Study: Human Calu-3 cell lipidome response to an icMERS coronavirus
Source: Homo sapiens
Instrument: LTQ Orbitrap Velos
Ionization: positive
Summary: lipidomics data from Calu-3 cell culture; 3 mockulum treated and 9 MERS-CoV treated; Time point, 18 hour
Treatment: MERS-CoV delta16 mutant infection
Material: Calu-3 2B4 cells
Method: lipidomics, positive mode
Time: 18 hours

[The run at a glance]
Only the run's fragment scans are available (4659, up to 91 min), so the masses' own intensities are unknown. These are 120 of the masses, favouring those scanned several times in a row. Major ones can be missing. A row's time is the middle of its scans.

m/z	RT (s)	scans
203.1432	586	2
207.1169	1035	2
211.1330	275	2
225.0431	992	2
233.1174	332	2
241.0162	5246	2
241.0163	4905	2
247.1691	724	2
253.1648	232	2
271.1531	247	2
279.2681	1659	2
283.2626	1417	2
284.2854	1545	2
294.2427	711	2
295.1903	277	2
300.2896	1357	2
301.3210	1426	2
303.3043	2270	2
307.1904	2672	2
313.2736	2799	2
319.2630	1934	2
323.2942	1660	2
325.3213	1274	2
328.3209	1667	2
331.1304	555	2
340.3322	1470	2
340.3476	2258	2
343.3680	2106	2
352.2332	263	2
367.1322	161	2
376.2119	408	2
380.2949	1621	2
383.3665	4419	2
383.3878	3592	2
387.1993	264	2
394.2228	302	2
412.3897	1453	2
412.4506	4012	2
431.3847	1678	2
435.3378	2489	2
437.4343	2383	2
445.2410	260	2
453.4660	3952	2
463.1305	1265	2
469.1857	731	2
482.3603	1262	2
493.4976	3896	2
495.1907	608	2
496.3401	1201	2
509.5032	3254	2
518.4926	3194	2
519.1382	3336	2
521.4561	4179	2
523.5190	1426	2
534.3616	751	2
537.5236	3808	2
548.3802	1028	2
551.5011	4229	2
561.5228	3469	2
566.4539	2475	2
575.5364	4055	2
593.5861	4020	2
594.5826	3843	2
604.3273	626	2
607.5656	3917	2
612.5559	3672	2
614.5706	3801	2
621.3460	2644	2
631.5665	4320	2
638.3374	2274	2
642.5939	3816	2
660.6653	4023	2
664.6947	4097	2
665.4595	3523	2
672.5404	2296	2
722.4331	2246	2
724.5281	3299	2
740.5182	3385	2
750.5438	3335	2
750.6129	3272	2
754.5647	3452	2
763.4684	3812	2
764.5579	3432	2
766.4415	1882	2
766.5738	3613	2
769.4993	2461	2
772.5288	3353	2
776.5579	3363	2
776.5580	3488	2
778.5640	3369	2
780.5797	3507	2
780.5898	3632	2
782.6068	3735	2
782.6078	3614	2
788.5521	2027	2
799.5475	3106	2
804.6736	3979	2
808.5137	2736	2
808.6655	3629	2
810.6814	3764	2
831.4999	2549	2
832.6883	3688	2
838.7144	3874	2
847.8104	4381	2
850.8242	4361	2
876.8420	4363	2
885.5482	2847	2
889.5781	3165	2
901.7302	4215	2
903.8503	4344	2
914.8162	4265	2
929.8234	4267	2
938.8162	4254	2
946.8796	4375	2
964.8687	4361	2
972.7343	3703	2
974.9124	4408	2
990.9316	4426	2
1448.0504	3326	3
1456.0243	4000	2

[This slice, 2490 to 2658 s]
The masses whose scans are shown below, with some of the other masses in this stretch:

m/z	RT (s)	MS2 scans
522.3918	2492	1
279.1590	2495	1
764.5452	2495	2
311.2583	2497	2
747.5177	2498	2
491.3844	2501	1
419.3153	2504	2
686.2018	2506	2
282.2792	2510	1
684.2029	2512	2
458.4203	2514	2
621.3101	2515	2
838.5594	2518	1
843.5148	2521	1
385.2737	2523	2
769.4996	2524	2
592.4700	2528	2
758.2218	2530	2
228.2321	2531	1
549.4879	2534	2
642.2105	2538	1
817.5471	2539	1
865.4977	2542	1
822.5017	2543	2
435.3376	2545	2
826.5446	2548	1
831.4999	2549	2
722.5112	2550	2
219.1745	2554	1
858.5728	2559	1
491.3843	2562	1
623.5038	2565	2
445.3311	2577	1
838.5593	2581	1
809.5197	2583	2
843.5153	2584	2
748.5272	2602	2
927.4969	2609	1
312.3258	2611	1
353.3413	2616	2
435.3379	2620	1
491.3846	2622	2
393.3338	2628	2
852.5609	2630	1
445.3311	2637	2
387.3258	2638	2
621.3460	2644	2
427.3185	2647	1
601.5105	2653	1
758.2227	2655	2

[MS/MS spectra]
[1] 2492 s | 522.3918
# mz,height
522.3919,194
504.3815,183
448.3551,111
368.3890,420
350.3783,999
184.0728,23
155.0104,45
A weak lead: LPE O-22:1, C27H56NO6P, [M+H]+. (p = 0.91).
Annotated peaks: 155.0104: C3H8O5P+ | 350.3783: C24H48N+ | 368.3890: C24H50NO+ | 448.3551: C24H51NO4P+ loss of C3H6O2 | 504.3815: C27H55NO5P+ loss of H2O | 522.3919: C27H57NO6P+ (precursor)

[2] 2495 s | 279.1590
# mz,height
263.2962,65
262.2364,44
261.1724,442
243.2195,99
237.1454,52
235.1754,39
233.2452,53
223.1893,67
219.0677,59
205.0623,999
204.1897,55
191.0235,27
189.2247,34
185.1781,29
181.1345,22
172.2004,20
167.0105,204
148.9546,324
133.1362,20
Ion formula C16H23O4+; adduct and structure open. This scan alone may not settle the call. Much of the strong signal is not assigned to this ion.

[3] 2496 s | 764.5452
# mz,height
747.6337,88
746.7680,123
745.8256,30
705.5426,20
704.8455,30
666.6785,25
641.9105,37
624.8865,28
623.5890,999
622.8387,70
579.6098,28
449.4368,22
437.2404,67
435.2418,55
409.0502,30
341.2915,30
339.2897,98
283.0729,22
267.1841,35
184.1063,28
Tentative composition C40H79NO10P+. This scan alone may not settle the call.

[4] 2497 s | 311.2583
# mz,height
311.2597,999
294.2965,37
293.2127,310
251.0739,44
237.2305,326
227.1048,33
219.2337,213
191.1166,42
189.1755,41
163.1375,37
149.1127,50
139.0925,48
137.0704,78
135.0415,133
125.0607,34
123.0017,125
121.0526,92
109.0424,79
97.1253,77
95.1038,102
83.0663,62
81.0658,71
Ion formula C19H35O3+; adduct and structure open. This scan alone may not settle the call.

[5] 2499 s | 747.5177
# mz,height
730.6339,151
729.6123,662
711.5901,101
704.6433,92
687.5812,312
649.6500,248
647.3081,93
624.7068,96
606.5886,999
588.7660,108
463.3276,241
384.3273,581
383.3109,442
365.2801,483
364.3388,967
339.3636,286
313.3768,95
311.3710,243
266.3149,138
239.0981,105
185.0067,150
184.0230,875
Tentative composition C40H76O10P+. This ion alone may not settle the call.

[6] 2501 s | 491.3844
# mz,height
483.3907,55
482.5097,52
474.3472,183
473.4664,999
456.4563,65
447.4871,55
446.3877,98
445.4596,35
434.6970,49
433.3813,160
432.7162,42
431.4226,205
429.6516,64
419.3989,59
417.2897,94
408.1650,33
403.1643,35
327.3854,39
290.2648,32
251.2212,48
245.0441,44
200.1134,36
Tentative composition C29H51N2O4+. This scan alone may not settle the call.

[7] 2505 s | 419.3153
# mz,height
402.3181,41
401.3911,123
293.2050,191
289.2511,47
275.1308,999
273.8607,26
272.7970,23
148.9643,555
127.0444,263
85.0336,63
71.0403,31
Ion formula C26H43O4+; adduct and structure open. This scan alone may not settle the call. Much of the strong signal is not assigned to this ion.

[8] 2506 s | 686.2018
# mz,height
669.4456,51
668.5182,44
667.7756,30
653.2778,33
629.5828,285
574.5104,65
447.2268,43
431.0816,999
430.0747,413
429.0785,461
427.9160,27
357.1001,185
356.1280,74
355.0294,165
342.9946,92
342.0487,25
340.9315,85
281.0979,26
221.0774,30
Reads as siloxane background ion. This scan alone may not settle the call. (p = 0.93)

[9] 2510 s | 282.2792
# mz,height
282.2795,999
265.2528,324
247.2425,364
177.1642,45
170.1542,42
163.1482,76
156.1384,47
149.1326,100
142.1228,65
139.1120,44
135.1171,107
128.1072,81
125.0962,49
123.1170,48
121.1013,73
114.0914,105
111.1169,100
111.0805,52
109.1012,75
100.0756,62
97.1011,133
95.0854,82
A weak lead: FA 18:1 amide, C18H35NO, [M+H]+. (p = 0.61).
Annotated peaks: 95.0854: C7H11+ | 97.1011: C7H13+ | 100.0756: C5H10NO+ | 109.1012: C8H13+ | 111.0805: C7H11O+ | 111.1169: C8H15+ | 114.0914: C6H12NO+ | 121.1013: C9H13+ | 123.1170: C9H15+ | 125.0962: C8H13O+ | 128.1072: C7H14NO+ | 135.1171: C10H15+ | 139.1120: C9H15O+ | 142.1228: C8H16NO+ | 149.1326: C11H17+ | 156.1384: C9H18NO+ | 170.1542: C10H20NO+ | 247.2425: C18H31+ loss of H2O + NH3 | 265.2528: C18H33O+ loss of NH3 | 282.2795: C18H36NO+ (precursor)

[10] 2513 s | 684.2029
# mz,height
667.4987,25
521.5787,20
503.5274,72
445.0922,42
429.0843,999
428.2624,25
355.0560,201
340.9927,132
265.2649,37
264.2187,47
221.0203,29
Reads as siloxane background ion. This scan alone may not settle the call. (p = 0.93)

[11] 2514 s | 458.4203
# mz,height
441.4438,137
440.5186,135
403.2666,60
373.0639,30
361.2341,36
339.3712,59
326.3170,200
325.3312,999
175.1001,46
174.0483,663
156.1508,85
Ion formula C27H56NO4+; adduct and structure open. This scan alone may not settle the call.

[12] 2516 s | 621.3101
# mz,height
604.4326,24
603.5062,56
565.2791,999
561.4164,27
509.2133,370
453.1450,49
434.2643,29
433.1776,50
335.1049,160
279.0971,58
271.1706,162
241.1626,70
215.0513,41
Ion formula C33H51O7P2+; adduct and structure open. This scan alone may not settle the call.

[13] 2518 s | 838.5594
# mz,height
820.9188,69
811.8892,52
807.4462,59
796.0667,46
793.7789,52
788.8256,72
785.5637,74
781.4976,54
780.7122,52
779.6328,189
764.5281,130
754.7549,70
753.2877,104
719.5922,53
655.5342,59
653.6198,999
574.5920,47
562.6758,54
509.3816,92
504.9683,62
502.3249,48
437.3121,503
Tentative composition C46H81NO10P+.

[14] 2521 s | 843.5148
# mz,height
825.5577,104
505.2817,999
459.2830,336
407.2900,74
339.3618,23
Tentative composition C46H77NaO10P+. This scan alone may not settle the call.

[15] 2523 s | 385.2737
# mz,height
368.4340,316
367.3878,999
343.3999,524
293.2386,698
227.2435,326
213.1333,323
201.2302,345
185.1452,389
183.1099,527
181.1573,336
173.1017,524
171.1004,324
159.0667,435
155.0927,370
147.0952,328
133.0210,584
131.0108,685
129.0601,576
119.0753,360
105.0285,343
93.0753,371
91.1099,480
Ion formula C25H37O3+; adduct and structure open. This scan alone may not settle the call. Much of the strong signal is not assigned to this ion.

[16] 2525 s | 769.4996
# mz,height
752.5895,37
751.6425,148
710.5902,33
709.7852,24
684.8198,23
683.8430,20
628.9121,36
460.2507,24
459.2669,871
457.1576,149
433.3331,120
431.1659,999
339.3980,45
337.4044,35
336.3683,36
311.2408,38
Tentative composition C40H75NaO10P+. This ion alone may not settle the call.

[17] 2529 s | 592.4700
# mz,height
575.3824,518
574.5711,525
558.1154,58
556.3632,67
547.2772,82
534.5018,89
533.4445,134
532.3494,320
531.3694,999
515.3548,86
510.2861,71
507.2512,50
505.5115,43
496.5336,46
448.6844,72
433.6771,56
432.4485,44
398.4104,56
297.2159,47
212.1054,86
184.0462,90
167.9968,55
Ion formula C32H67NO6P+; adduct and structure open. This scan alone may not settle the call. Much of the strong signal is not assigned to this ion.

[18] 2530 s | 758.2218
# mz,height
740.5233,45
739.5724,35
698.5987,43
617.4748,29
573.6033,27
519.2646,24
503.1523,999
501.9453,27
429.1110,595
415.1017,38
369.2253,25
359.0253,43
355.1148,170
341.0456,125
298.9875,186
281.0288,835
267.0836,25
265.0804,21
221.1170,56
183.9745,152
Reads as siloxane background ion. This scan alone may not settle the call. (p = 0.93)

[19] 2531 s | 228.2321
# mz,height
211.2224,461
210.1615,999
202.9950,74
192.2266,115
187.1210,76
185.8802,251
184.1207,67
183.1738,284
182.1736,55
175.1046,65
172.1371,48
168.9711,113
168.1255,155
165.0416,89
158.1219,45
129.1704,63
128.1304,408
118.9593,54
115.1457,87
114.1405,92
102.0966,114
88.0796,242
Tentative composition C14H30NO+. Much of the strong signal is not assigned to this ion.

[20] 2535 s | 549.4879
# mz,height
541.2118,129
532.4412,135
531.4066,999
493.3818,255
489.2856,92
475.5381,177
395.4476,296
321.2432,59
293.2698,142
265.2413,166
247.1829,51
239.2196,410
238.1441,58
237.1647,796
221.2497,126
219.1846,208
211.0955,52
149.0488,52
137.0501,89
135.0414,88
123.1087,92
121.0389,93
Ion formula C35H65O4+; adduct and structure open. This scan alone may not settle the call.

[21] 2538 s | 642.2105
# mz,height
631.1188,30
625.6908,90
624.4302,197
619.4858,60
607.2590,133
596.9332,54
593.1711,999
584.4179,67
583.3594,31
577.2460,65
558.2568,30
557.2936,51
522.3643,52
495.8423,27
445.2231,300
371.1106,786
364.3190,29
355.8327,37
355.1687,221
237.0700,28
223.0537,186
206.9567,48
Reads as siloxane background ion. This scan alone may not settle the call. (p = 0.93)

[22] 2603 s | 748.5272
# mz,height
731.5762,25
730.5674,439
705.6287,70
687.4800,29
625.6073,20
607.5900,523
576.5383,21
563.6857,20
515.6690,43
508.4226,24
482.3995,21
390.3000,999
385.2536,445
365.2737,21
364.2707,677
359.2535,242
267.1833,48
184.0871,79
Tentative composition C43H75NO7P+.

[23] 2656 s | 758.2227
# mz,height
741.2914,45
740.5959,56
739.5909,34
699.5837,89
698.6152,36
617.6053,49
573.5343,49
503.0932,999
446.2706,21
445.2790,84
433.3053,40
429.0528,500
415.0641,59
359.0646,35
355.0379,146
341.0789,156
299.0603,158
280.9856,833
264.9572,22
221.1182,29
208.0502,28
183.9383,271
Reads as siloxane background ion. This scan alone may not settle the call. (p = 0.93)

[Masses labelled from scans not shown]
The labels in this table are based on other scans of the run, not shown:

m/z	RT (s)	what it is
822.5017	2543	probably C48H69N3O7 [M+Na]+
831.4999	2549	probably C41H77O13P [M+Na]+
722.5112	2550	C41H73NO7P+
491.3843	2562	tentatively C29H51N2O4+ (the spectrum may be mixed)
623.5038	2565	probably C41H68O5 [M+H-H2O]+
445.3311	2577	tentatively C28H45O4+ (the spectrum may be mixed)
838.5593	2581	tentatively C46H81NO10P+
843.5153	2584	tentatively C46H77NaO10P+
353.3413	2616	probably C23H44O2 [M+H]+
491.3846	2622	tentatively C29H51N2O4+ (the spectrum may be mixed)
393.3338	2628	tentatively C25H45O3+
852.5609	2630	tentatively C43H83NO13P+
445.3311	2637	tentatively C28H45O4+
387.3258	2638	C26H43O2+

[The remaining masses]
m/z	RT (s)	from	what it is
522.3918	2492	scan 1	tentatively LPE O-22:1, C27H56NO6P [M+H]+
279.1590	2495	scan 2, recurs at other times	probably C16H23O4+ (the spectrum may be mixed) (perhaps background, or a peak's tail)
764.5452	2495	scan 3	tentatively C40H79NO10P+
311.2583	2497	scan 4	probably C19H35O3+
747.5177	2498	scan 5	tentatively C40H76O10P+
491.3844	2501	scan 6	tentatively C29H51N2O4+
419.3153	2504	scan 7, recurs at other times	probably C26H43O4+ (the spectrum may be mixed) (perhaps background, or a peak's tail)
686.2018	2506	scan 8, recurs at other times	probably a siloxane background ion (perhaps background, or a peak's tail)
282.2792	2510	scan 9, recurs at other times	tentatively FA 18:1 amide, C18H35NO [M+H]+, usually a lab contaminant (perhaps background, or a peak's tail)
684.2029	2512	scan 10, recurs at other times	probably a siloxane background ion (perhaps background, or a peak's tail)
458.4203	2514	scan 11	probably C27H56NO4+
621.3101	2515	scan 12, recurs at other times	probably C33H51O7P2+ (perhaps background, or a peak's tail)
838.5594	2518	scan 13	tentatively C46H81NO10P+
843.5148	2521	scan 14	tentatively C46H77NaO10P+
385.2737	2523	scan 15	probably C25H37O3+ (the spectrum may be mixed)
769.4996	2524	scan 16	tentatively C40H75NaO10P+
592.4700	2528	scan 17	probably C32H67NO6P+ (the spectrum may be mixed)
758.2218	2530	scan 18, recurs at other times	probably a siloxane background ion (perhaps background, or a peak's tail)
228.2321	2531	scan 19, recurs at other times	tentatively C14H30NO+ (the spectrum may be mixed) (perhaps background, or a peak's tail)
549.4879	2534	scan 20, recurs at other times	probably C35H65O4+ (perhaps background, or a peak's tail)
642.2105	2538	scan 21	probably a siloxane background ion
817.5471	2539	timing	probably [M+NH4]+ of the molecule that gives 822.5017 (C48H69N3O7)
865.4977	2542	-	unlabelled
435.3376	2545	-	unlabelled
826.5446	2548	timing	probably [M+NH4]+ of the molecule that gives 831.4999 (C41H77O13P)
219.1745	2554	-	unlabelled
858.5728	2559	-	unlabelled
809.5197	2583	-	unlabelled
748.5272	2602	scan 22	tentatively C43H75NO7P+
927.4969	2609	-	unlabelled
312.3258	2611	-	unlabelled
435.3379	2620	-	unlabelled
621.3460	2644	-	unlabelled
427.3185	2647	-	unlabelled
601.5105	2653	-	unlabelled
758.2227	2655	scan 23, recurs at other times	probably a siloxane background ion (perhaps background, or a peak's tail)

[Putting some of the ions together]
- At 2543 s, 2 masses probably come from one molecule, C48H69N3O7: 822.5017 [M+Na]+ and 817.5471 [M+NH4]+.
- At 2549 s, 2 masses probably come from one molecule, C41H77O13P: 831.4999 [M+Na]+ and 826.5446 [M+NH4]+.